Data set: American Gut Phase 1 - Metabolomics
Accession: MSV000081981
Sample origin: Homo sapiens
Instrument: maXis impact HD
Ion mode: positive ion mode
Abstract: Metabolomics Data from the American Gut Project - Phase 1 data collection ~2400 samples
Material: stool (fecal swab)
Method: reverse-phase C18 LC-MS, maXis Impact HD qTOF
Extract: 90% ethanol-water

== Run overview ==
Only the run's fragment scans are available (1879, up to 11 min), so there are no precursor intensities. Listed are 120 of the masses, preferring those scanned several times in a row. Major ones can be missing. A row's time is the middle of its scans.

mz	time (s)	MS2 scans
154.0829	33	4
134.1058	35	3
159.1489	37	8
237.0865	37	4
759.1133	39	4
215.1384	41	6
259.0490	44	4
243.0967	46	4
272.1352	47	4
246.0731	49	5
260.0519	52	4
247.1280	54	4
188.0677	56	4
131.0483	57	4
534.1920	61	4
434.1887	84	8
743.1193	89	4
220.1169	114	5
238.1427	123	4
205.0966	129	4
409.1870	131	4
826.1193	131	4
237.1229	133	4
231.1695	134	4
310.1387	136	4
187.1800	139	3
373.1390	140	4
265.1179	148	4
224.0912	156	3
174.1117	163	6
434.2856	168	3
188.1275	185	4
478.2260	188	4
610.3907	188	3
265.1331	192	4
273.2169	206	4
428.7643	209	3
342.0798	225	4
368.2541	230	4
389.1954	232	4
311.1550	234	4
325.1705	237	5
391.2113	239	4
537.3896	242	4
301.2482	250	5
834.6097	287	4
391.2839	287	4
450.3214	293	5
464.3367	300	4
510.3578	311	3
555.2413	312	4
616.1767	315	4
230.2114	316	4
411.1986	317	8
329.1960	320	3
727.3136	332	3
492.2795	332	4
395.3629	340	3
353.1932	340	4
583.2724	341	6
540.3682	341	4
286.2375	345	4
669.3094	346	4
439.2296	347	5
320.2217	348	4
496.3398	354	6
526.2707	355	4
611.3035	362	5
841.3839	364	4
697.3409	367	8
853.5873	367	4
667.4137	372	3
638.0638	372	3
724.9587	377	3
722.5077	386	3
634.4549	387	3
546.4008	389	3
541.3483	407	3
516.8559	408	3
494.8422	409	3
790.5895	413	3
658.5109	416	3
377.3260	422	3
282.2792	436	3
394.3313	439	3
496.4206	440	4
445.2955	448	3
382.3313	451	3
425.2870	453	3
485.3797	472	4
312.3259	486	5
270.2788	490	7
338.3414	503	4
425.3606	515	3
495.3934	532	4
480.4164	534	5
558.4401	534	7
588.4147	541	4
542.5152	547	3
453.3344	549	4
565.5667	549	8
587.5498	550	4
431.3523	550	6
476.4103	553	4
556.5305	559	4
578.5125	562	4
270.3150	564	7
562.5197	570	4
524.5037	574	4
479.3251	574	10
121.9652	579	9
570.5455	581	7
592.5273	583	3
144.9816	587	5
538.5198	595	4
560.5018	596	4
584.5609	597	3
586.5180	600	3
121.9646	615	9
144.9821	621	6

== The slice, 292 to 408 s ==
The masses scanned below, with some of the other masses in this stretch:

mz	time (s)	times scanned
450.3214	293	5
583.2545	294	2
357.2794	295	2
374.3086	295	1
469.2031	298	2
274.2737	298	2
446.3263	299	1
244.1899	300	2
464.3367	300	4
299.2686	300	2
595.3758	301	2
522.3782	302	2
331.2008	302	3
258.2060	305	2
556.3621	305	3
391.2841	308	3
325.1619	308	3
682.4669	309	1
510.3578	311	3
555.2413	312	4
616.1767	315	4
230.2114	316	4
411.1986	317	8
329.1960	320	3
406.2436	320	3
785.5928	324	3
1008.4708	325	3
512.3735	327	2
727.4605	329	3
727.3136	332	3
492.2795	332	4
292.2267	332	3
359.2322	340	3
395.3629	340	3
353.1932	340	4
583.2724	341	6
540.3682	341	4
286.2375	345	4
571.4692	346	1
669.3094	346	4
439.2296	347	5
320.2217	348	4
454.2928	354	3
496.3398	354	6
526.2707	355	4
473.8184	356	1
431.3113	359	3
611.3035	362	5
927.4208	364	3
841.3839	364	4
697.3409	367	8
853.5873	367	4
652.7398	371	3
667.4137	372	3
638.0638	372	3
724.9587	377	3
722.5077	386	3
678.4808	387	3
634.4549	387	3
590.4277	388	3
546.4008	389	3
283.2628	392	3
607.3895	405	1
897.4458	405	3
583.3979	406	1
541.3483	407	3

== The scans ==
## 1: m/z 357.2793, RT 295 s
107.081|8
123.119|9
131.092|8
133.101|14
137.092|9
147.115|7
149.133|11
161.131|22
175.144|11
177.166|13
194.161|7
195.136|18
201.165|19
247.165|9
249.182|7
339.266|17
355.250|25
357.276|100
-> Neutral losses: H2O to 339.266. Ion formula C24H37O2+; adduct and structure open.

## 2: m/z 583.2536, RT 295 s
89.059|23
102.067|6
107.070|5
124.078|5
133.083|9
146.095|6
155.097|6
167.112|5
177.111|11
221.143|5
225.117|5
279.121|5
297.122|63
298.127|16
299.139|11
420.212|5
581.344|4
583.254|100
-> C33H35N4O6+; most likely C33H34N4O6 as [M+H]+. No structure assigned. (p = 0.71).
Chance of each structure for C33H34N4O6 [M+H]+: C=CC1=C(C)C(=O)NC1=Cc1[nH]c(Cc2[nH]c3c(c2CCC(=O)O)C(C)C2=C(C=C)C(=O)NC2=C3)c(CCC(=O)O)c1C (0.07) | COc1cc2c(cc1OCCCOc1cc3c(cc1OC)C(=O)N1C=C(C4CC4)CC1C=N3)N=CC1CC(C)=CN1C2=O (0.04) | something else (0.89)

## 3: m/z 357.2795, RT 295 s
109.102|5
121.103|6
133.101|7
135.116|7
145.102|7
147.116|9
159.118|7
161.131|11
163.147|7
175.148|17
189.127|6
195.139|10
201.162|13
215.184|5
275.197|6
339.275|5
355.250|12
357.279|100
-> Tentative composition C24H37O2+.

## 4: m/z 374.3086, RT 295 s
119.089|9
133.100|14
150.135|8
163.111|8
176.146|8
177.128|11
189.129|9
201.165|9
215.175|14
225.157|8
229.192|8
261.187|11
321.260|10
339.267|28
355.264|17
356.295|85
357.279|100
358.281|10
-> Neutral losses: NH3 to 357.279. Tentative composition C21H44NO2S+. (p = 0.76)

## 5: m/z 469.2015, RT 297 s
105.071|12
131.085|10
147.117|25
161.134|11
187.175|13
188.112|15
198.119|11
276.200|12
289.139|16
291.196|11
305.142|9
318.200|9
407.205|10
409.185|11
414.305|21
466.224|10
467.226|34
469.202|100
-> Neutral losses: C6H12O6 to 289.139. Tentative composition C21H34NaO10+. A better scan would help confirm this.

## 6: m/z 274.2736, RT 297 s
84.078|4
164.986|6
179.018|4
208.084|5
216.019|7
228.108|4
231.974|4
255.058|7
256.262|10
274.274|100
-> Neutral losses: H2O to 256.262. Ion formula C16H36NO2+; adduct and structure open.

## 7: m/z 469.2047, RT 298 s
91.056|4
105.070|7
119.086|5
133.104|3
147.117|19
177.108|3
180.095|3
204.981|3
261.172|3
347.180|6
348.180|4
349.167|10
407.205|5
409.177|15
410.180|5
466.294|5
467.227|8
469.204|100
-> Ion formula C21H34NaO10+; adduct and structure open. A better scan would help confirm this.

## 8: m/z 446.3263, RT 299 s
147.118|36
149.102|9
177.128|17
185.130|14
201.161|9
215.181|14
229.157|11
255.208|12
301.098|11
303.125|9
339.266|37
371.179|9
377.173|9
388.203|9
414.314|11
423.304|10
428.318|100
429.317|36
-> Ion formula C27H44NO4+; adduct and structure open.

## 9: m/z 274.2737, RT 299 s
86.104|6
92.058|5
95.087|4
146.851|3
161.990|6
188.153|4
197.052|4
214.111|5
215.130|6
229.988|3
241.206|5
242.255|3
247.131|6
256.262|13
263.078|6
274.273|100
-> Neutral losses: H2O to 256.262. Tentative composition C16H36NO2+.

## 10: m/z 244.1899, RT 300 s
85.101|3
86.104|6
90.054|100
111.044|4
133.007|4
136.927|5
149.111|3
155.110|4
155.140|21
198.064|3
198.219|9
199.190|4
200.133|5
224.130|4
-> [M+H]+ of C13H25NO3; probably Ala-C10:0, CCCCCCCCCC(=O)NC(C)C(=O)O or a near isomer. (p = 0.73).
Chance of each structure for C13H25NO3 [M+H]+: Ala-C10:0, CCCCCCCCCC(=O)NC(C)C(=O)O (0.44) | 3-(decanoylamino)propanoic acid, CCCCCCCCCC(=O)NCCC(=O)O (0.04) | something else (0.52)

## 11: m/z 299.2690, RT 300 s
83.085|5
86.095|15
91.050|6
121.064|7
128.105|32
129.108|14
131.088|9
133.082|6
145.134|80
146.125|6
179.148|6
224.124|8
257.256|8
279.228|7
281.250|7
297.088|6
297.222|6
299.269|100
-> C17H35N2O2+; most likely C17H34N2O2 as [M+H]+. No structure assigned. (p = 0.80).
Chance of each structure for C17H34N2O2 [M+H]+: CCCCCCCCCC(=O)NCCCCCNC(C)=O (in silico) (0.12) | N-[(2S)-1-(butylamino)-1-oxopropan-2-yl]decanamide, CCCCCCCCCC(=O)NC(C)C(=O)NCCCC (0.05) | N-[5-(hexanoylamino)pentyl]hexanamide, CCCCCC(=O)NCCCCCNC(=O)CCCCC (0.04) | something else (0.79)

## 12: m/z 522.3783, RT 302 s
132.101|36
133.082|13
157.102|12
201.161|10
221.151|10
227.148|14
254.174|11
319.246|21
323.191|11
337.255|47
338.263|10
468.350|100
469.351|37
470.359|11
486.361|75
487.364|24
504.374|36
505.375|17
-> Ion formula C30H52NO6+; adduct and structure open. A better scan would help confirm this.

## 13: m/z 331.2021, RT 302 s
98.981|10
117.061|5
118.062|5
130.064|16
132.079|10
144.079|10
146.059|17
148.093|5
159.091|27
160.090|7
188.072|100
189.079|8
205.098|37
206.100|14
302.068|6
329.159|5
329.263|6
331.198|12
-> Small ions: 159.091 C10H11N2+, 132.079 C9H10N+, 130.064 C9H8N+. Commonly read as 159.091 (tryptophan immonium), 130.064 (indole methylene), though other structures fit.

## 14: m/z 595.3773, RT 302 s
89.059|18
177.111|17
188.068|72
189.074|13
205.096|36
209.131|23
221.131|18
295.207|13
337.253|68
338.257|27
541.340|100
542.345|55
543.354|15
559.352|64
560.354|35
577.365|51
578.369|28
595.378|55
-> Neutral losses: H2O to 577.365, 2 H2O to 559.352. Small ions: 89.059 C4H9O2+. Commonly read as 89.059 (polyethylene glycol unit), though other structures fit.

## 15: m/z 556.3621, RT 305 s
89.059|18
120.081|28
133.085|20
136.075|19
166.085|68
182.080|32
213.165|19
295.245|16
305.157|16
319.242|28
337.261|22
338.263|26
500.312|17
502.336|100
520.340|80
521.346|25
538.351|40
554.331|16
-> Neutral losses: H2O to 538.351, 2 H2O to 520.340. Ion formula C33H50NO6+; adduct and structure open. (p = 0.91).
Chance of each structure for C33H49NO6 [M+H]+: Phe-CA, CC(CCC(=O)NC(Cc1ccccc1)C(=O)O)C1CCC2C3C(O)CC4CC(O)CCC4(C)C3CC(O)C12C (0.16) | COC(=O)C(NC(=O)CCC(C)C1CCC2C3C(O)CC4CC(O)CCC4(C)C3CC(O)C12C)c1ccccc1 (0.08) | CCOC(=O)c1cccc(NC(=O)CCC(C)C2CCC3C4C(O)CC5CC(O)CCC5(C)C4CC(O)C23C)c1 (0.06) | CCOC(=O)c1ccc(NC(=O)CCC(C)C2CCC3C4C(O)CC5CC(O)CCC5(C)C4CC(O)C23C)cc1 (0.03) | something else (0.67)

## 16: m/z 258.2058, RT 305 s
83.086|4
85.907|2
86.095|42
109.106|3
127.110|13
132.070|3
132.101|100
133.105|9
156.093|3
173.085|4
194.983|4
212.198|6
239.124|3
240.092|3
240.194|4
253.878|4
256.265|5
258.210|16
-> C14H28NO3+; most likely C14H27NO3 as [M+H]+. No structure assigned. (p = 0.75). Likely class: Carboxylic acids and derivatives. A better scan would help confirm this.
Chance of each structure for C14H27NO3 [M+H]+: Leu-C8:0, CCCCCCCC(=O)NC(CC(C)C)C(=O)O (0.26) | something else (0.74)

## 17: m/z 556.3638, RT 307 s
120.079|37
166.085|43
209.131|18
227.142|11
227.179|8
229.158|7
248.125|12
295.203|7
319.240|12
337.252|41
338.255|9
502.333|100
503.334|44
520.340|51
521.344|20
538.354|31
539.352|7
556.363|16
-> Neutral losses: 2 H2O to 520.340. Ion formula C33H50NO6+; adduct and structure open. (p = 1.00)

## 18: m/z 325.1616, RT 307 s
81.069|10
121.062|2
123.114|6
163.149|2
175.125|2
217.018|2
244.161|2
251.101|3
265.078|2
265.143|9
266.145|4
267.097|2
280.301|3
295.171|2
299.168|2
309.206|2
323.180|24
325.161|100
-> Tentative composition C15H26NaO6+. A better scan would help confirm this.

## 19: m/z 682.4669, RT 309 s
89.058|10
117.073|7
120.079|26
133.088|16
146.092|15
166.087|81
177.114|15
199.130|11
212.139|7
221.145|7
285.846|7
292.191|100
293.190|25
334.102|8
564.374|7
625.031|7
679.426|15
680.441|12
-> Small ions: 120.079 C8H10N+. Commonly read as 120.079 (phenylalanine immonium), though other structures fit.

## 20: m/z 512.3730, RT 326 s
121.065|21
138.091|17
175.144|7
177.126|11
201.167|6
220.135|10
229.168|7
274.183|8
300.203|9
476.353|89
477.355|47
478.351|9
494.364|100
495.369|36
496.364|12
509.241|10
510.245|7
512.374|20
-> Tentative composition C32H50NO4+.

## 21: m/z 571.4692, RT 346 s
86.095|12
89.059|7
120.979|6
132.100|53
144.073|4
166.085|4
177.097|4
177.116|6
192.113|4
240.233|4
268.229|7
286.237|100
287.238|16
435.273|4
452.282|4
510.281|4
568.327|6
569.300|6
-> Possibly a dimer of the ion at 286.237. Small ions: 89.059 C4H9O2+, 86.095 C5H12N+. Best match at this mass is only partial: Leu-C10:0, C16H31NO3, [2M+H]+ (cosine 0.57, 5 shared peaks).

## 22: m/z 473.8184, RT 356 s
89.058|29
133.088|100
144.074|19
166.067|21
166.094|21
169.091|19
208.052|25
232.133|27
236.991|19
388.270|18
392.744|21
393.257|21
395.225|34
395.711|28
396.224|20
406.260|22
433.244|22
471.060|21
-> Small ions: 89.058 C4H9O2+. Commonly read as 89.058 (polyethylene glycol unit), though other structures fit.

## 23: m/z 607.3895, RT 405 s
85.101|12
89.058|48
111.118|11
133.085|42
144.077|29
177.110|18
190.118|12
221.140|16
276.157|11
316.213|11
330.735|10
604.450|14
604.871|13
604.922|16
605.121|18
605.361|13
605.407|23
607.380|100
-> Small ions: 85.101 C6H13+.

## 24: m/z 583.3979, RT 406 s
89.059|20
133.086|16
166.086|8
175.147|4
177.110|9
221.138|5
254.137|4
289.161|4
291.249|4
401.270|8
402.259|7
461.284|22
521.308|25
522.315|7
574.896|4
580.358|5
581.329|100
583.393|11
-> Small ions: 166.086 C9H12NO2+, 133.086 C6H13O3+, 89.059 C4H9O2+. Commonly read as 133.086 (polyethylene glycol unit), 89.059 (polyethylene glycol unit), though other structures fit.

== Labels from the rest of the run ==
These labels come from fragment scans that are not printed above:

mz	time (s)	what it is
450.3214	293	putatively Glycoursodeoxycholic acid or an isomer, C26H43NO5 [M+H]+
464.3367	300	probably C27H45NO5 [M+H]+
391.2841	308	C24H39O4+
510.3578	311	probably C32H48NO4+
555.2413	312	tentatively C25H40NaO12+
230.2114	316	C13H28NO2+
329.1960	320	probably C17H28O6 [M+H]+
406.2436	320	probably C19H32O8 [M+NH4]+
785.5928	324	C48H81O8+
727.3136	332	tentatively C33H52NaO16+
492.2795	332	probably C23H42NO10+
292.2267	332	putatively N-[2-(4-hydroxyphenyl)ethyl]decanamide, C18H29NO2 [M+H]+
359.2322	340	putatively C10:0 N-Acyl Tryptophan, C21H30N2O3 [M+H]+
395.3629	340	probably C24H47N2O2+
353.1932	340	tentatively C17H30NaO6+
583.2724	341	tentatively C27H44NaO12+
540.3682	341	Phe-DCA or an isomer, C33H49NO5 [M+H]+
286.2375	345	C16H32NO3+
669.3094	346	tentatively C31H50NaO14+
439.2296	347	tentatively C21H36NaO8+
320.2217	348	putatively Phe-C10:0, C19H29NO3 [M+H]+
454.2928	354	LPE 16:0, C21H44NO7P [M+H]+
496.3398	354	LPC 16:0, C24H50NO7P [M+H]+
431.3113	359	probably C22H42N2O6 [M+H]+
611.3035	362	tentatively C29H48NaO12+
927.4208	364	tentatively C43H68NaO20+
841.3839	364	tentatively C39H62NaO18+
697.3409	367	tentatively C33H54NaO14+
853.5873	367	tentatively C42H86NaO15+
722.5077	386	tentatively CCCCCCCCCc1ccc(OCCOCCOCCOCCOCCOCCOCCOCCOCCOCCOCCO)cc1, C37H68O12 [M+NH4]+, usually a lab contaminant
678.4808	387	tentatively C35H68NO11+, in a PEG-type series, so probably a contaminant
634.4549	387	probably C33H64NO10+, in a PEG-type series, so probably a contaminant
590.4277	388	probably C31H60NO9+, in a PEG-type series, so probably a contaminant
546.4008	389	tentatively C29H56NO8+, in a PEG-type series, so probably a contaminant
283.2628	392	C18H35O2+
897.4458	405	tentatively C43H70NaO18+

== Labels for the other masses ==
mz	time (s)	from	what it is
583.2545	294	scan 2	probably C33H34N4O6 [M+H]+
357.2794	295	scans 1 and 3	probably C24H37O2+
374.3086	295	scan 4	tentatively C21H44NO2S+
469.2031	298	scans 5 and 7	tentatively C21H34NaO10+
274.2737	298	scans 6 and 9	probably C16H36NO2+
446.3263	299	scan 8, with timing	probably [M+H-H2O]+ of the molecule that gives 464.3367 (C27H45NO5)
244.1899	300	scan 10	likely Ala-C10:0 or an isomer, C13H25NO3 [M+H]+
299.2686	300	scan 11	probably C17H34N2O2 [M+H]+
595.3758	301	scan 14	unassigned
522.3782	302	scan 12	probably C30H52NO6+
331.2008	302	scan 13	unassigned
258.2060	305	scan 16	probably C14H27NO3 [M+H]+
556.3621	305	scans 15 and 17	C33H50NO6+
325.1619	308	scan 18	tentatively C15H26NaO6+
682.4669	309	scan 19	unassigned
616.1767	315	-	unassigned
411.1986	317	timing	probably [M+Na]+ of the molecule that gives 406.2436 (C19H32O8)
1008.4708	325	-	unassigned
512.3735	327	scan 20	tentatively C32H50NO4+
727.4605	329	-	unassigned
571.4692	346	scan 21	unassigned
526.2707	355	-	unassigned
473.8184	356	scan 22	unassigned
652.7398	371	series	probably a PEG-type polymer or detergent, one of a series with steps of C2H4O
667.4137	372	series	probably a PEG-type polymer or detergent, one of a series with steps of C2H4O
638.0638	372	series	probably a PEG-type polymer or detergent, one of a series with steps of C2H4O
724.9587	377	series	probably a PEG-type polymer or detergent, one of a series with steps of C2H4O
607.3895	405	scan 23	unassigned
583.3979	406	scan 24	unassigned
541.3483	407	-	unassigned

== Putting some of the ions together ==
- At 300 s, 2 masses probably come from one molecule, C27H45NO5: 464.3367 [M+H]+ and 446.3263 [M+H-H2O]+.
- At 320 s, 2 masses probably come from one molecule, C19H32O8: 406.2436 [M+NH4]+ and 411.1986 [M+Na]+.